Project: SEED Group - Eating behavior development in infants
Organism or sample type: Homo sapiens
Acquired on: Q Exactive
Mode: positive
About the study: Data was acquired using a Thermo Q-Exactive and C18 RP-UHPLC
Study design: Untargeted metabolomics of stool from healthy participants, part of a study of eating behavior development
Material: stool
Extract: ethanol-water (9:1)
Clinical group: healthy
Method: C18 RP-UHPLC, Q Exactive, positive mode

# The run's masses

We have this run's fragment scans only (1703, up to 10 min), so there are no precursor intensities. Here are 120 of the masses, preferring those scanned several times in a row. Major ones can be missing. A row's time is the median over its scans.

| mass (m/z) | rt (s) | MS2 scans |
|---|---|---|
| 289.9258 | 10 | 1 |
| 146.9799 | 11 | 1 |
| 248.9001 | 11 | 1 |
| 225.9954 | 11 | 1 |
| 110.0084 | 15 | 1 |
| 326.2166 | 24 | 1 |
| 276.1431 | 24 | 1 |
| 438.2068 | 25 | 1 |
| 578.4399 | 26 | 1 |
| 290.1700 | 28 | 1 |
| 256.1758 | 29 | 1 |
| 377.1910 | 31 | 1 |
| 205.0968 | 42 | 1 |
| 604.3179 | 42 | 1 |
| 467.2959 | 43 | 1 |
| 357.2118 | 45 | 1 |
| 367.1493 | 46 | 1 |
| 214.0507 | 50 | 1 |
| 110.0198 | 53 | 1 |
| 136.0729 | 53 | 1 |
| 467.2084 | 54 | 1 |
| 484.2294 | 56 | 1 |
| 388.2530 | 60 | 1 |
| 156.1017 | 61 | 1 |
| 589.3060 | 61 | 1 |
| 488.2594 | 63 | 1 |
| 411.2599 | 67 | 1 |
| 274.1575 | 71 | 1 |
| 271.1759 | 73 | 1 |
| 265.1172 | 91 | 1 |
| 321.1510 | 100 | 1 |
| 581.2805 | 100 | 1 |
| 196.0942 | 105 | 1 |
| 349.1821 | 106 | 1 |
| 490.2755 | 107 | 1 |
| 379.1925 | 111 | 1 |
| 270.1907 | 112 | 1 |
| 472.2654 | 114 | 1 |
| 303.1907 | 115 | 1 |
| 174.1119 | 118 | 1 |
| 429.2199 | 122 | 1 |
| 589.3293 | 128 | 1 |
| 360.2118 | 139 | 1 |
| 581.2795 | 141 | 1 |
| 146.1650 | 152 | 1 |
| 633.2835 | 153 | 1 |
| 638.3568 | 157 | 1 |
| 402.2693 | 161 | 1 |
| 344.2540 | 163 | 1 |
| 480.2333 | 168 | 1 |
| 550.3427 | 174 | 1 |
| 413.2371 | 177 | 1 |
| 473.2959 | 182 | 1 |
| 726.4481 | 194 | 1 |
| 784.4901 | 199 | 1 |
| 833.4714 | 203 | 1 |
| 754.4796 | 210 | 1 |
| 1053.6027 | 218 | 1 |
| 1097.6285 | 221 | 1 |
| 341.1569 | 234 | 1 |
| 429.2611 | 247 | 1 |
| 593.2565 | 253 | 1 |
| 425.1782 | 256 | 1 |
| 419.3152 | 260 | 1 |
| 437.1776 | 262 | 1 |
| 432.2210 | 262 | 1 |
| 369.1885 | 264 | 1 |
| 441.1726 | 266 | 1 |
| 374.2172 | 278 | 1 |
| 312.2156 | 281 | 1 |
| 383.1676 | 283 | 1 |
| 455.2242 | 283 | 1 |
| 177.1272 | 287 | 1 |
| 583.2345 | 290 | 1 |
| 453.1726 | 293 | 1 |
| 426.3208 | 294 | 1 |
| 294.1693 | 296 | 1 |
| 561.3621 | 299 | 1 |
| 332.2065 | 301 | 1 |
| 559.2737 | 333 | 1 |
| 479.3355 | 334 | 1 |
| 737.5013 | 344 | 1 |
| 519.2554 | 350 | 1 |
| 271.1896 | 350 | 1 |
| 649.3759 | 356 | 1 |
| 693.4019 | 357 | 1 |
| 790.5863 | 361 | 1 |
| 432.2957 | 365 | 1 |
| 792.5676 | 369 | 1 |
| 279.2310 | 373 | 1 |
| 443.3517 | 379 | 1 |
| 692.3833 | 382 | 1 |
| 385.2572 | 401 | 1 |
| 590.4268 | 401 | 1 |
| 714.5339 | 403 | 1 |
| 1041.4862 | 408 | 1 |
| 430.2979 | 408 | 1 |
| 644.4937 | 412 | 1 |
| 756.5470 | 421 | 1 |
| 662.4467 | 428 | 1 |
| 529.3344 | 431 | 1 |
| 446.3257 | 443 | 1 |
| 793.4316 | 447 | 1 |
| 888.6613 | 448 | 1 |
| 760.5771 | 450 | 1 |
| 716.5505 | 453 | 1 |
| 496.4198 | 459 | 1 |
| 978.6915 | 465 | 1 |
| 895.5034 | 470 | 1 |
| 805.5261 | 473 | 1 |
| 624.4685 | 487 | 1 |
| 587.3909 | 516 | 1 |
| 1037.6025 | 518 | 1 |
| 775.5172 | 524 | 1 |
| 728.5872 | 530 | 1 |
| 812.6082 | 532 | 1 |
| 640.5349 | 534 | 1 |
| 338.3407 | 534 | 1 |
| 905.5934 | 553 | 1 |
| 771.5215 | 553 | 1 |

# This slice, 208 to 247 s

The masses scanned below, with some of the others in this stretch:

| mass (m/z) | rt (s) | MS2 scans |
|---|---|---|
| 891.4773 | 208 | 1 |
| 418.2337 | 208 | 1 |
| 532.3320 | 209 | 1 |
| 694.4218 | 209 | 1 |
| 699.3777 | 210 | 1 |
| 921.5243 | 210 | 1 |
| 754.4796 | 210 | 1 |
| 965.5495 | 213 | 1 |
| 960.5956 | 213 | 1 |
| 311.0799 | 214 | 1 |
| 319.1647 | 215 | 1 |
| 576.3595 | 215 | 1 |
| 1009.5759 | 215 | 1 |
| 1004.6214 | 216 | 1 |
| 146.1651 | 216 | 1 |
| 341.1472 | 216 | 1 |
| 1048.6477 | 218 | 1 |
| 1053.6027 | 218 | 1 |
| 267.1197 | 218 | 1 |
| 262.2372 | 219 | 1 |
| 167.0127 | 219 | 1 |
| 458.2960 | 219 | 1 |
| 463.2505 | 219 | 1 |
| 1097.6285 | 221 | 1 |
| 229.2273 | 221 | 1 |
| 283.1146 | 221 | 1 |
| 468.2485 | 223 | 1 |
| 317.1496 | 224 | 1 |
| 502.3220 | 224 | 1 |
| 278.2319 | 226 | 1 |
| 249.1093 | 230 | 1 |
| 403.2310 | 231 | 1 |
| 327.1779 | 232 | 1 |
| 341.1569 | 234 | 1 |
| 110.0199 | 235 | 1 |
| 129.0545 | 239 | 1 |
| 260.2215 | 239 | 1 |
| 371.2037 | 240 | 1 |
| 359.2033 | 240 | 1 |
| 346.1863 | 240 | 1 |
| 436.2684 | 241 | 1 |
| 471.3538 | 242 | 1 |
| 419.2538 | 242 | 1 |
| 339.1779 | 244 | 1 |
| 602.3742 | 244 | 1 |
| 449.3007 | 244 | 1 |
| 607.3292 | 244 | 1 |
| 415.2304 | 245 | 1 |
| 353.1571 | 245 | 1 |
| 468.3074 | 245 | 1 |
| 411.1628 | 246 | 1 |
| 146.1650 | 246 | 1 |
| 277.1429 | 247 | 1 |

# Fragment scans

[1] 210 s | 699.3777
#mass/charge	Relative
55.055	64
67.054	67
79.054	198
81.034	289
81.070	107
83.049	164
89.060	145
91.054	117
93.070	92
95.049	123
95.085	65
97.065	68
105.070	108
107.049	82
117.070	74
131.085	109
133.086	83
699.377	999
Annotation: Fragments with one fitting formula: 131.085 C10H11+, 117.070 C9H9+, 105.070 C8H9+, 95.085 C7H11+, 93.070 C7H9+, 91.054 C7H7+, 89.060 C4H9O2+, 81.070 C6H9+, 79.054 C6H7+, 67.054 C5H7+, 55.055 C4H7+.

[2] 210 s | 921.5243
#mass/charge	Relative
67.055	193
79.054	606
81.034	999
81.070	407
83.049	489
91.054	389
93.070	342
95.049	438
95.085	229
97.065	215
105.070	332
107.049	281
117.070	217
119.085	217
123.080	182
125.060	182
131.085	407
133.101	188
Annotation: Tentatively OCCOCCOCCOCCOCCOCCOCCOCCOCCOCCOCCOCCOCCOCCOCCOCCOCCOCCOCCOCCO (C40H82O21, [M+Na]+). A better scan would help confirm this. Estimated probability 0.60.
Annotated peaks:
- 67.055 = C5H7+
- 79.054 = C6H7+
- 81.034 = C5H5O+
- 81.070 = C6H9+
- 83.049 = C5H7O+
- 91.054 = C7H7+
- 93.070 = C7H9+
- 95.049 = C6H7O+
- 95.085 = C7H11+
- 97.065 = C6H9O+
- 105.070 = C8H9+
- 107.049 = C7H7O+
- 117.070 = C9H9+
- 119.085 = C9H11+
- 123.080 = C8H11O+
- 125.060 = C7H9O2+
- 131.085 = C10H11+
Candidates for C40H82O21 [M+Na]+, with the chance of each:
- 0.60 OCCOCCOCCOCCOCCOCCOCCOCCOCCOCCOCCOCCOCCOCCOCCOCCOCCOCCOCCOCCO
- 0.40 none of these

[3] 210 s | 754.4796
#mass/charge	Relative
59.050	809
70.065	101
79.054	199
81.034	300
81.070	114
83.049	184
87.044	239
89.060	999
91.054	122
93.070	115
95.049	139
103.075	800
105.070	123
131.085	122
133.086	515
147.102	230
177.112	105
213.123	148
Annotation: Fragments with one fitting formula: 131.085 C10H11+, 105.070 C8H9+, 93.070 C7H9+, 91.054 C7H7+, 89.060 C4H9O2+, 87.044 C4H7O2+, 81.070 C6H9+, 81.034 C5H5O+, 79.054 C6H7+, 70.065 C4H8N+, 59.050 C3H7O+.

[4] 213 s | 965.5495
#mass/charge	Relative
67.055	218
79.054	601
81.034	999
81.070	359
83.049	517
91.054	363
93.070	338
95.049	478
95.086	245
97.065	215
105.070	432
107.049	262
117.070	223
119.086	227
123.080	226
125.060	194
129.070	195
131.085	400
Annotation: Likely formula C22H42O11 ([2M+H]+, ion C44H85O22+). Another ion of the same compound would help confirm this. Estimated probability 0.73.
Annotated peaks:
- 67.055 = C5H7+
- 79.054 = C6H7+
- 81.034 = C5H5O+
- 81.070 = C6H9+
- 83.049 = C5H7O+
- 91.054 = C7H7+
- 93.070 = C7H9+
- 95.049 = C6H7O+
- 95.086 = C7H11+
- 97.065 = C6H9O+
- 105.070 = C8H9+
- 107.049 = C7H7O+
- 117.070 = C9H9+
- 119.086 = C9H11+
- 123.080 = C8H11O+
- 125.060 = C7H9O2+
- 129.070 = C10H9+
- 131.085 = C10H11+

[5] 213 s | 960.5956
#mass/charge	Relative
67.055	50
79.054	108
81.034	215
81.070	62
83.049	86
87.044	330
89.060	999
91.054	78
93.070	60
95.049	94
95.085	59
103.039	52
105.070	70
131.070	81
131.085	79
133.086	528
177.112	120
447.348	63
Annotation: Likely OCCOCCOCCOCCOCCOCCOCCOCCOCCOCCOCCOCCOCCOCCOCCOCCOCCOCCOCCOCCOCCO (C42H86O22, [M+NH4]+). A better scan would help confirm this. Estimated probability 0.71.
Annotated peaks:
- 67.055 = C5H7+
- 79.054 = C6H7+
- 81.034 = C5H5O+
- 81.070 = C6H9+
- 83.049 = C5H7O+
- 87.044 = C4H7O2+
- 89.060 = C4H9O2+ from *CCOCCO
- 91.054 = C7H7+
- 93.070 = C7H9+
- 95.049 = C6H7O+
- 95.085 = C7H11+
- 103.039 = C4H7O3+
- 105.070 = C8H9+
- 131.070 = C6H11O3+
- 131.085 = C10H11+
- 177.112 = C8H17O4+ from *CCOCCOCCOCCO
- 447.348 = C28H47O4+
Candidates for C42H86O22 [M+NH4]+, with the chance of each:
- 0.71 OCCOCCOCCOCCOCCOCCOCCOCCOCCOCCOCCOCCOCCOCCOCCOCCOCCOCCOCCOCCOCCO
- 0.29 none of these

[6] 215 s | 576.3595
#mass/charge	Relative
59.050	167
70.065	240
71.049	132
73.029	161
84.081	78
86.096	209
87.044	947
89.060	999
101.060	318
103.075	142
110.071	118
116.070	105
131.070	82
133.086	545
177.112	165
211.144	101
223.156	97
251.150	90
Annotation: Ion formula C25H54NO13+; adduct and structure open. A better scan would help confirm this. Estimated probability 0.95.
Annotated peaks:
- 59.050 = C3H7O+
- 71.049 = C4H7O+
- 73.029 = C3H5O2+
- 87.044 = C4H7O2+
- 89.060 = C4H9O2+
- 101.060 = C5H9O2+
- 103.075 = C5H11O2+
- 131.070 = C6H11O3+
- 177.112 = C8H17O4+
- 251.150 = C11H23O6+

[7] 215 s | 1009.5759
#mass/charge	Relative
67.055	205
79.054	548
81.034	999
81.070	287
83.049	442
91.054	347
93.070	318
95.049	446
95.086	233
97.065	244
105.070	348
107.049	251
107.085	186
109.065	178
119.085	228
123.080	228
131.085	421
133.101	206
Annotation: Tentatively OCCOCCOCCOCCOCCOCCOCCOCCOCCOCCOCCOCCOCCOCCOCCOCCOCCOCCOCCOCCOCCOCCO (C44H90O23, [M+Na]+). Another ion of the same compound would help confirm this. Estimated probability 0.65.
Annotated peaks:
- 67.055 = C5H7+
- 79.054 = C6H7+
- 81.034 = C5H5O+
- 81.070 = C6H9+
- 83.049 = C5H7O+
- 91.054 = C7H7+
- 93.070 = C7H9+
- 95.049 = C6H7O+
- 95.086 = C7H11+
- 97.065 = C6H9O+
- 105.070 = C8H9+
- 107.049 = C7H7O+
- 107.085 = C8H11+
- 109.065 = C7H9O+
- 119.085 = C9H11+
- 123.080 = C8H11O+
- 131.085 = C10H11+

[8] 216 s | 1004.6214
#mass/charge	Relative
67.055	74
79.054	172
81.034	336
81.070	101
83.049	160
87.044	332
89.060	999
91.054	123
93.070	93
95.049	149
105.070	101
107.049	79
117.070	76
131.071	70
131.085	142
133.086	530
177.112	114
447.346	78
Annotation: Elutes with scan 7, and the two masses fit one molecule, C44H90O23, as [M+Na]+ there and [M+NH4]+ here. Tentatively OCCOCCOCCOCCOCCOCCOCCOCCOCCOCCOCCOCCOCCOCCOCCOCCOCCOCCOCCOCCOCCOCCO (C44H90O23, [M+NH4]+). A better scan would help confirm this. Estimated probability 0.69.
Annotated peaks:
- 67.055 = C5H7+
- 79.054 = C6H7+
- 81.034 = C5H5O+
- 81.070 = C6H9+
- 83.049 = C5H7O+
- 87.044 = C4H7O2+
- 89.060 = C4H9O2+
- 91.054 = C7H7+
- 93.070 = C7H9+
- 95.049 = C6H7O+
- 105.070 = C8H9+
- 107.049 = C7H7O+
- 117.070 = C9H9+
- 131.071 = C6H11O3+
- 131.085 = C10H11+
- 177.112 = C8H17O4+
- 447.346 = C28H47O4+
Candidates for C44H90O23 [M+NH4]+, with the chance of each:
- 0.69 OCCOCCOCCOCCOCCOCCOCCOCCOCCOCCOCCOCCOCCOCCOCCOCCOCCOCCOCCOCCOCCOCCO
- 0.31 none of these

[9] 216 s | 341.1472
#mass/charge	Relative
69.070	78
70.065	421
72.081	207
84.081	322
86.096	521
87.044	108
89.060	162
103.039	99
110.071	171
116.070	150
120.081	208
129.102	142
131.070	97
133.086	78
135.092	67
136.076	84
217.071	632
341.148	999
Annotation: Ion formula probably C17H22N2NaO4+. A better scan would help confirm this. Estimated probability 0.80.
Annotated peaks:
- 69.070 = C5H9+
- 70.065 = C4H8N+
- 72.081 = C4H10N+
- 84.081 = C5H10N+
- 86.096 = C5H12N+
- 87.044 = C4H7O2+
- 103.039 = C4H7O3+
- 116.070 = C5H10NO2+
- 120.081 = C8H10N+
- 129.102 = C6H13N2O+
- 131.070 = C6H11O3+
- 135.092 = C8H11N2+
- 136.076 = C8H10NO+
- 217.071 = C10H12NNaO3+•
- 341.148 = C17H22N2NaO4+ (precursor)

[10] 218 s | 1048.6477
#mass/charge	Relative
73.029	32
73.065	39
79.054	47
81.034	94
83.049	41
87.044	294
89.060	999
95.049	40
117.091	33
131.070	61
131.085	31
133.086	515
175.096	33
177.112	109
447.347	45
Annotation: Tentatively OCCOCCOCCOCCOCCOCCOCCOCCOCCOCCOCCOCCOCCOCCOCCOCCOCCOCCOCCOCCOCCOCCOCCO (C46H94O24, [M+NH4]+). A better scan would help confirm this. Estimated probability 0.61.
Annotated peaks:
- 79.054 = C6H7+
- 81.034 = C5H5O+
- 83.049 = C5H7O+
- 87.044 = C4H7O2+
- 89.060 = C4H9O2+
- 131.070 = C6H11O3+
- 177.112 = C8H17O4+
- 447.347 = C28H47O4+
Candidates for C46H94O24 [M+NH4]+, with the chance of each:
- 0.61 OCCOCCOCCOCCOCCOCCOCCOCCOCCOCCOCCOCCOCCOCCOCCOCCOCCOCCOCCOCCOCCOCCOCCO
- 0.39 none of these

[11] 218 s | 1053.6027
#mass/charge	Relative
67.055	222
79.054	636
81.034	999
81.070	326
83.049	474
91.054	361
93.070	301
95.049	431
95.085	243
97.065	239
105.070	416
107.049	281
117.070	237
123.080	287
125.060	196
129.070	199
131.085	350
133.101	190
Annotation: Comes out with scan 10, and together they fit one molecule, C46H94O24, as [M+NH4]+ there and [M+Na]+ here. Tentatively OCCOCCOCCOCCOCCOCCOCCOCCOCCOCCOCCOCCOCCOCCOCCOCCOCCOCCOCCOCCOCCOCCOCCO (C46H94O24, [M+Na]+). Another ion of the same compound would help confirm this. Estimated probability 0.58.
Annotated peaks:
- 67.055 = C5H7+
- 79.054 = C6H7+
- 81.034 = C5H5O+
- 81.070 = C6H9+
- 83.049 = C5H7O+
- 91.054 = C7H7+
- 93.070 = C7H9+
- 95.049 = C6H7O+
- 95.085 = C7H11+
- 97.065 = C6H9O+
- 105.070 = C8H9+
- 107.049 = C7H7O+
- 117.070 = C9H9+
- 123.080 = C8H11O+
- 125.060 = C7H9O2+
- 129.070 = C10H9+
- 131.085 = C10H11+

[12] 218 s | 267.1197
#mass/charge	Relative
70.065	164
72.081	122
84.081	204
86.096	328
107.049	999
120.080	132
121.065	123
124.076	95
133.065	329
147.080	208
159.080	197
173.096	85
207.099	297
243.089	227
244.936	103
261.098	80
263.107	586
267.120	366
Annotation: Mass differences fit C2H4O2 to 207.099. Fragments with one fitting formula: 120.080 C8H10N+, 84.081 C5H10N+, 72.081 C4H10N+, 70.065 C4H8N+.

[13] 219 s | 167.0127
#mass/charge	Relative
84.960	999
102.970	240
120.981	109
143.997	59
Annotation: Likely inorganic or metal-containing ion. Estimated probability 0.80.

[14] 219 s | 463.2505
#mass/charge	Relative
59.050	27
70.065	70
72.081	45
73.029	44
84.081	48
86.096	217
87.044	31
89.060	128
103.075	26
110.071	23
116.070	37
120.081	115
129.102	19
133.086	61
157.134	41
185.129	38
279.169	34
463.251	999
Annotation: Fragments with one fitting formula: 157.134 C8H17N2O+, 120.081 C8H10N+, 116.070 C5H10NO2+, 89.060 C4H9O2+, 87.044 C4H7O2+, 86.096 C5H12N+, 84.081 C5H10N+, 73.029 C3H5O2+, 72.081 C4H10N+, 70.065 C4H8N+, 59.050 C3H7O+. Ranked ion formulas (unconfirmed): C18H35N6O8+ 0.08.

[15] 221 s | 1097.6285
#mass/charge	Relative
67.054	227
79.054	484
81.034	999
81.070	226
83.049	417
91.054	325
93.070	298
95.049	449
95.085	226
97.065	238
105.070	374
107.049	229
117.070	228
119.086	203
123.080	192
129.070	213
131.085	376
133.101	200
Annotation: Tentatively OCCOCCOCCOCCOCCOCCOCCOCCOCCOCCOCCOCCOCCOCCOCCOCCOCCOCCOCCOCCOCCOCCOCCOCCO (C48H98O25, [M+Na]+). Another ion of the same compound would help confirm this. Estimated probability 0.64.
Annotated peaks:
- 67.054 = C5H7+
- 79.054 = C6H7+
- 81.034 = C5H5O+
- 81.070 = C6H9+
- 83.049 = C5H7O+
- 91.054 = C7H7+
- 93.070 = C7H9+
- 95.049 = C6H7O+
- 95.085 = C7H11+
- 97.065 = C6H9O+
- 105.070 = C8H9+
- 107.049 = C7H7O+
- 117.070 = C9H9+
- 119.086 = C9H11+
- 123.080 = C8H11O+
- 129.070 = C10H9+
- 131.085 = C10H11+

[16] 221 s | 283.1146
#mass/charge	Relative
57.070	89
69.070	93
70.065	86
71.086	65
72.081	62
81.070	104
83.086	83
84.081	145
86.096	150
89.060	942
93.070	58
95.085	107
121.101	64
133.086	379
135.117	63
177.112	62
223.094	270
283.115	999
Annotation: Mass differences fit C2H4O2 to 223.094. Fragments with one fitting formula: 121.101 C9H13+, 95.085 C7H11+, 93.070 C7H9+, 89.060 C4H9O2+, 86.096 C5H12N+, 84.081 C5H10N+, 83.086 C6H11+, 81.070 C6H9+, 72.081 C4H10N+, 71.086 C5H11+, 70.065 C4H8N+, 69.070 C5H9+, 57.070 C4H9+.

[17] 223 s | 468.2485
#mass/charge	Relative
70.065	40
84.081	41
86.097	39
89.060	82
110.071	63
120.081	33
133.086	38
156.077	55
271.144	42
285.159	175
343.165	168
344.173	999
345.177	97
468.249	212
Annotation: Ion formula probably C26H34N3O5+. A better scan would help confirm this. Estimated probability 0.66.
Annotated peaks:
- 84.081 = C5H10N+
- 110.071 = C5H8N3+
- 156.077 = C6H10N3O2+
- 271.144 = C16H19N2O2+
- 285.159 = C17H21N2O2+
- 343.165 = C19H23N2O4+
- 344.173 = C19H24N2O4+•
- 468.249 = C26H34N3O5+ (precursor)

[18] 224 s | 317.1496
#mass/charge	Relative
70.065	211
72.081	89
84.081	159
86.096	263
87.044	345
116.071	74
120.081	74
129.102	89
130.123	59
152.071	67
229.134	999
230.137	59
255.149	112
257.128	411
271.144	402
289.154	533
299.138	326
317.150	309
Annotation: Likely formula C17H20N2O4 ([M+H]+, ion C17H21N2O4+). Estimated probability 0.83.
Annotated peaks:
- 70.065 = C4H8N+
- 72.081 = C4H10N+
- 84.081 = C5H10N+
- 86.096 = C5H12N+
- 87.044 = C4H7O2+
- 116.071 = C5H10NO2+
- 120.081 = C8H10N+
- 129.102 = C6H13N2O+
- 130.123 = C7H16NO+
- 152.071 = C8H10NO2+
- 229.134 = C14H17N2O+ loss of C3H4O3
- 255.149 = C16H19N2O+ loss of CH2O3
- 257.128 = C15H17N2O2+ loss of C2H4O2
- 271.144 = C16H19N2O2+ loss of CH2O2
- 289.154 = C16H21N2O3+ loss of CO
- 299.138 = C17H19N2O3+ loss of H2O
- 317.150 = C17H21N2O4+ (precursor)

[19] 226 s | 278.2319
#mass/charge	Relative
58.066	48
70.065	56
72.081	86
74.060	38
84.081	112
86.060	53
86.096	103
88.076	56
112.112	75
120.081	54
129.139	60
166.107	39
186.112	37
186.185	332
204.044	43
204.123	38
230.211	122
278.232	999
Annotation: Ion formula probably C14H32NO4+. Estimated probability 0.62.
Annotated peaks:
- 58.066 = C3H8N+
- 70.065 = C4H8N+
- 72.081 = C4H10N+
- 74.060 = C3H8NO+
- 84.081 = C5H10N+
- 86.060 = C4H8NO+
- 86.096 = C5H12N+
- 88.076 = C4H10NO+
- 112.112 = C7H14N+
- 120.081 = C8H10N+
- 166.107 = C6H16NO4+
- 186.185 = C11H24NO+ loss of C3H8O3
- 230.211 = C13H28NO2+ loss of CH4O2
- 278.232 = C14H32NO4+ (precursor)
Candidates for C14H31NO4 [M+H]+, with the chance of each:
- 0.06 N-(2,2-diethoxyethyl)-3,3-diethoxy-N-methylpropan-1-amine, CCOC(CCN(C)CC(OCC)OCC)OCC
- 0.05 CCCCCCCC[N+]([O-])(CCO)CCOCCO (in silico)
- 0.89 none of these

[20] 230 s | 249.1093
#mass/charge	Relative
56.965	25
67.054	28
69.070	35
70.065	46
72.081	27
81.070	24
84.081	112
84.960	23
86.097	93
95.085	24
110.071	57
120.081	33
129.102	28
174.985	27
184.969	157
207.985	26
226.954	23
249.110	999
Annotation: Fragments with one fitting formula: 120.081 C8H10N+, 95.085 C7H11+, 86.097 C5H12N+, 84.081 C5H10N+, 81.070 C6H9+, 72.081 C4H10N+, 70.065 C4H8N+, 69.070 C5H9+, 67.054 C5H7+.

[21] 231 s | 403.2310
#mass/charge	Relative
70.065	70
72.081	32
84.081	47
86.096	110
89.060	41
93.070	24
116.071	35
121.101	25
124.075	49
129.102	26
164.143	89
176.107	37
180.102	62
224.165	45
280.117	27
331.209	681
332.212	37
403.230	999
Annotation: Fragments with one fitting formula: 164.143 C11H18N+, 116.071 C5H10NO2+, 89.060 C4H9O2+, 86.096 C5H12N+, 84.081 C5H10N+, 70.065 C4H8N+.

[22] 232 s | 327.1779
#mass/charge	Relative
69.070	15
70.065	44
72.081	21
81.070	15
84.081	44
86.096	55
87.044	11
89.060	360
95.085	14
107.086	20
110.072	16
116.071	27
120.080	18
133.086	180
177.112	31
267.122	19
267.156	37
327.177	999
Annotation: Mass differences fit C2H4O2 to 267.156. Fragments with one fitting formula: 116.071 C5H10NO2+, 107.086 C8H11+, 89.060 C4H9O2+, 86.096 C5H12N+, 84.081 C5H10N+, 72.081 C4H10N+, 70.065 C4H8N+.

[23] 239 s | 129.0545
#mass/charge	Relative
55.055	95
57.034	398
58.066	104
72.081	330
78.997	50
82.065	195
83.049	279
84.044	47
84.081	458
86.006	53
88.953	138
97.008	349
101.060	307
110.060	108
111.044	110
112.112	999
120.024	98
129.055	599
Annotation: Mass differences fit H2O to 111.044, CO to 101.060, CH2O2 to 83.049. Fragments with one fitting formula: 57.034 C3H5O+, 55.055 C4H7+.

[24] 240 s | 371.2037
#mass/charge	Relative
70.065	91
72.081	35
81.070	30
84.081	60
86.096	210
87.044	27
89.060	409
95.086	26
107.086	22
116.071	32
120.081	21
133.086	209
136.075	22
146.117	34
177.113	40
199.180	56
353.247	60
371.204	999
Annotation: Fragments with one fitting formula: 120.081 C8H10N+, 116.071 C5H10NO2+, 107.086 C8H11+, 95.086 C7H11+, 89.060 C4H9O2+, 87.044 C4H7O2+, 86.096 C5H12N+, 84.081 C5H10N+, 81.070 C6H9+, 72.081 C4H10N+, 70.065 C4H8N+.

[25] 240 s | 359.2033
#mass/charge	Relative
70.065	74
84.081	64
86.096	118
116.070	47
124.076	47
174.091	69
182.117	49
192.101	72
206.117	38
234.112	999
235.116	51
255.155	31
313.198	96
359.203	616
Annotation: Fragments with one fitting formula: 86.096 C5H12N+, 84.081 C5H10N+, 70.065 C4H8N+.

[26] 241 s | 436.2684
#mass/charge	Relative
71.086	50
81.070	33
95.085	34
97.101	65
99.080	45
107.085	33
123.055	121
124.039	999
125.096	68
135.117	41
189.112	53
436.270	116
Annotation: Ion formula probably C24H38NO6+. This spectrum alone may not be enough to confirm it. Estimated probability 0.56.
Annotated peaks:
- 71.086 = C5H11+
- 97.101 = C7H13+
- 99.080 = C6H11O+
- 125.096 = C8H13O+
- 135.117 = C10H15+
- 189.112 = C9H17O4+
- 436.270 = C24H38NO6+ (precursor)

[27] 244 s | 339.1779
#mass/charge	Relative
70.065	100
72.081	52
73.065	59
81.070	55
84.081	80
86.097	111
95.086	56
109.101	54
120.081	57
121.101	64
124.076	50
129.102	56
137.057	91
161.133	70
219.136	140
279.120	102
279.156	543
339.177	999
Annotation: Mass differences fit C2H4O2 to 279.156. Fragments with one fitting formula: 161.133 C12H17+, 121.101 C9H13+, 120.081 C8H10N+, 109.101 C8H13+, 95.086 C7H11+, 86.097 C5H12N+, 84.081 C5H10N+, 81.070 C6H9+, 73.065 C4H9O+, 72.081 C4H10N+, 70.065 C4H8N+.

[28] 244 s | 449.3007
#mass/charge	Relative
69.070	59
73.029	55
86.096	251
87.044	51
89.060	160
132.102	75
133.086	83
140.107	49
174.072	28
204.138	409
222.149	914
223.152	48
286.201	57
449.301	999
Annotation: Ion formula probably C25H41N2O5+. Estimated probability 0.51.
Annotated peaks:
- 69.070 = C5H9+
- 73.029 = C3H5O2+
- 86.096 = C5H12N+
- 87.044 = C4H7O2+
- 132.102 = C6H14NO2+
- 140.107 = C8H14NO+
- 204.138 = C13H18NO+
- 222.149 = C13H20NO2+
- 286.201 = C15H28NO4+
- 449.301 = C25H41N2O5+ (precursor)

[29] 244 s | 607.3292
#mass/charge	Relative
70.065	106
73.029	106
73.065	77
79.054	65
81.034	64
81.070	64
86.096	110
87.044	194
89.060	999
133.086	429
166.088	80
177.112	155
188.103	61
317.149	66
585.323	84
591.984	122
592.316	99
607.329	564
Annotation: Fragments with one fitting formula: 89.060 C4H9O2+, 87.044 C4H7O2+, 86.096 C5H12N+, 81.070 C6H9+, 79.054 C6H7+, 73.029 C3H5O2+, 70.065 C4H8N+.

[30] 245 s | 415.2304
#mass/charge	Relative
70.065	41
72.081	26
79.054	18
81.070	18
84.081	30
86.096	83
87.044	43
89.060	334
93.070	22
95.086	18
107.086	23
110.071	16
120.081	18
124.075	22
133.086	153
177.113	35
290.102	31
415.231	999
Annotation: Fragments with one fitting formula: 120.081 C8H10N+, 107.086 C8H11+, 95.086 C7H11+, 93.070 C7H9+, 89.060 C4H9O2+, 87.044 C4H7O2+, 86.096 C5H12N+, 84.081 C5H10N+, 81.070 C6H9+, 79.054 C6H7+, 72.081 C4H10N+, 70.065 C4H8N+.

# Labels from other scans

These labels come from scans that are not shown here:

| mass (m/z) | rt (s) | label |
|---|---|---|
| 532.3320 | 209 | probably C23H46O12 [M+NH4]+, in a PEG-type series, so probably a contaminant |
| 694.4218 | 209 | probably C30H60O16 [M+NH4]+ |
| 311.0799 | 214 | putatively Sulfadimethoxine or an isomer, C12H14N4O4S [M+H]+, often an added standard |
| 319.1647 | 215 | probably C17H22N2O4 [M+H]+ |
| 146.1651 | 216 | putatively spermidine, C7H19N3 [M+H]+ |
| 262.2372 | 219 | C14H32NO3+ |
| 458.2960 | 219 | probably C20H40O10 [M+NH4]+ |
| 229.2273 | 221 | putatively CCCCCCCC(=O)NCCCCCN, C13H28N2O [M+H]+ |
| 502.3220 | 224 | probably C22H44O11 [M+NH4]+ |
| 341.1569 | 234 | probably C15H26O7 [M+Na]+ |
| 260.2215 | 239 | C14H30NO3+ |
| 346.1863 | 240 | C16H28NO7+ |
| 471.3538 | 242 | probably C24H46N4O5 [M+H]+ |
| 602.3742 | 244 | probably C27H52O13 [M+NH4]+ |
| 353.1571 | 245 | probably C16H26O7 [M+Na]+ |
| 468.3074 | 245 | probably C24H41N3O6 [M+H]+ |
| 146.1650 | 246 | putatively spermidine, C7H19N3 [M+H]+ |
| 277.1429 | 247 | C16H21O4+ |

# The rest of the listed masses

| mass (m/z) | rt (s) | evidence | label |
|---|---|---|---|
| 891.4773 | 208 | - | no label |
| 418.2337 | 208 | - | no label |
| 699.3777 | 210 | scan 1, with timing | probably [M+Na]+ of the molecule that gives 694.4218 (C30H60O16) |
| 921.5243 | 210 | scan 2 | tentatively OCCOCCOCCOCCOCCOCCOCCOCCOCCOCCOCCOCCOCCOCCOCCOCCOCCOCCOCCOCCO, C40H82O21 [M+Na]+, usually a lab contaminant |
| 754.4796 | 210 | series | probably an ethoxylated polymer, one of a series 44.026 Da apart in neutral mass |
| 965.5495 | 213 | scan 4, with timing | probably C22H42O11 [2M+H]+, though it may just be [M+Na]+ of the molecule that gives 960.5956 (C42H86O22), usually a lab contaminant |
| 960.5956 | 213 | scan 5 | likely OCCOCCOCCOCCOCCOCCOCCOCCOCCOCCOCCOCCOCCOCCOCCOCCOCCOCCOCCOCCOCCO, C42H86O22 [M+NH4]+, usually a lab contaminant |
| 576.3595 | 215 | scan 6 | probably C25H54NO13+, in a PEG-type series, so probably a contaminant |
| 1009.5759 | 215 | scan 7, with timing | probably [M+Na]+ of the molecule that gives 1004.6214 (C44H90O23), usually a lab contaminant |
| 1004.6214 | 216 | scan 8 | tentatively OCCOCCOCCOCCOCCOCCOCCOCCOCCOCCOCCOCCOCCOCCOCCOCCOCCOCCOCCOCCOCCOCCO, C44H90O23 [M+NH4]+, usually a lab contaminant |
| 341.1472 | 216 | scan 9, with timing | probably [M+Na]+ of the molecule that gives 319.1647 (C17H22N2O4) |
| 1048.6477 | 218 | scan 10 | tentatively OCCOCCOCCOCCOCCOCCOCCOCCOCCOCCOCCOCCOCCOCCOCCOCCOCCOCCOCCOCCOCCOCCOCCO, C46H94O24 [M+NH4]+, usually a lab contaminant |
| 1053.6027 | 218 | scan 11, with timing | probably [M+Na]+ of the molecule that gives 1048.6477 (C46H94O24), usually a lab contaminant |
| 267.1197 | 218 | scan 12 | no label |
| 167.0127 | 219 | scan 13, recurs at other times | probably an inorganic or metal-containing ion (perhaps background, or a peak's tail) |
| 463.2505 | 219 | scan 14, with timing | probably [M+Na]+ of the molecule that gives 458.2960 (C20H40O10) |
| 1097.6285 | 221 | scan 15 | tentatively OCCOCCOCCOCCOCCOCCOCCOCCOCCOCCOCCOCCOCCOCCOCCOCCOCCOCCOCCOCCOCCOCCOCCOCCO, C48H98O25 [M+Na]+, usually a lab contaminant |
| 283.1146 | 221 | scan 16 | no label |
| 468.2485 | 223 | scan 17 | tentatively C26H34N3O5+ |
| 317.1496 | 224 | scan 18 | probably C17H20N2O4 [M+H]+ |
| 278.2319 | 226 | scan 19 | tentatively C14H32NO4+ |
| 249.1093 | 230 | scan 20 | no label |
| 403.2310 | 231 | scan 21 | no label |
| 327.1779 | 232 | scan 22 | no label |
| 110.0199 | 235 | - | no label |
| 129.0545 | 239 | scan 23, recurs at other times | no label (perhaps background, or a peak's tail) |
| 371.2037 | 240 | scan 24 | no label |
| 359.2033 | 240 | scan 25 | no label |
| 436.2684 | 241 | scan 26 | tentatively C24H38NO6+ |
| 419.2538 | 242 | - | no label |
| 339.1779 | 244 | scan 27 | no label |
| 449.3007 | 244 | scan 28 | tentatively C25H41N2O5+ |
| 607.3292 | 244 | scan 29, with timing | probably [M+Na]+ of the molecule that gives 602.3742 (C27H52O13) |
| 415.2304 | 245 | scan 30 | no label |
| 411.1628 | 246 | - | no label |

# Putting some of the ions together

- At 209 s, 2 masses probably come from one molecule, C30H60O16: 694.4218 [M+NH4]+ and 699.3777 [M+Na]+.
- At 215 s, 2 masses probably come from one molecule, C17H22N2O4: 319.1647 [M+H]+ and 341.1472 [M+Na]+.
- At 216 s, 2 masses probably come from one molecule, tentatively OCCOCCOCCOCCOCCOCCOCCOCCOCCOCCOCCOCCOCCOCCOCCOCCOCCOCCOCCOCCOCCOCCO (C44H90O23), usually a lab contaminant: 1004.6214 [M+NH4]+ and 1009.5759 [M+Na]+.
- At 218 s, 2 masses probably come from one molecule, tentatively OCCOCCOCCOCCOCCOCCOCCOCCOCCOCCOCCOCCOCCOCCOCCOCCOCCOCCOCCOCCOCCOCCOCCO (C46H94O24), usually a lab contaminant: 1048.6477 [M+NH4]+ and 1053.6027 [M+Na]+.
- At 219 s, 2 masses probably come from one molecule, C20H40O10: 458.2960 [M+NH4]+ and 463.2505 [M+Na]+.
- At 244 s, 2 masses probably come from one molecule, C27H52O13: 602.3742 [M+NH4]+ and 607.3292 [M+Na]+.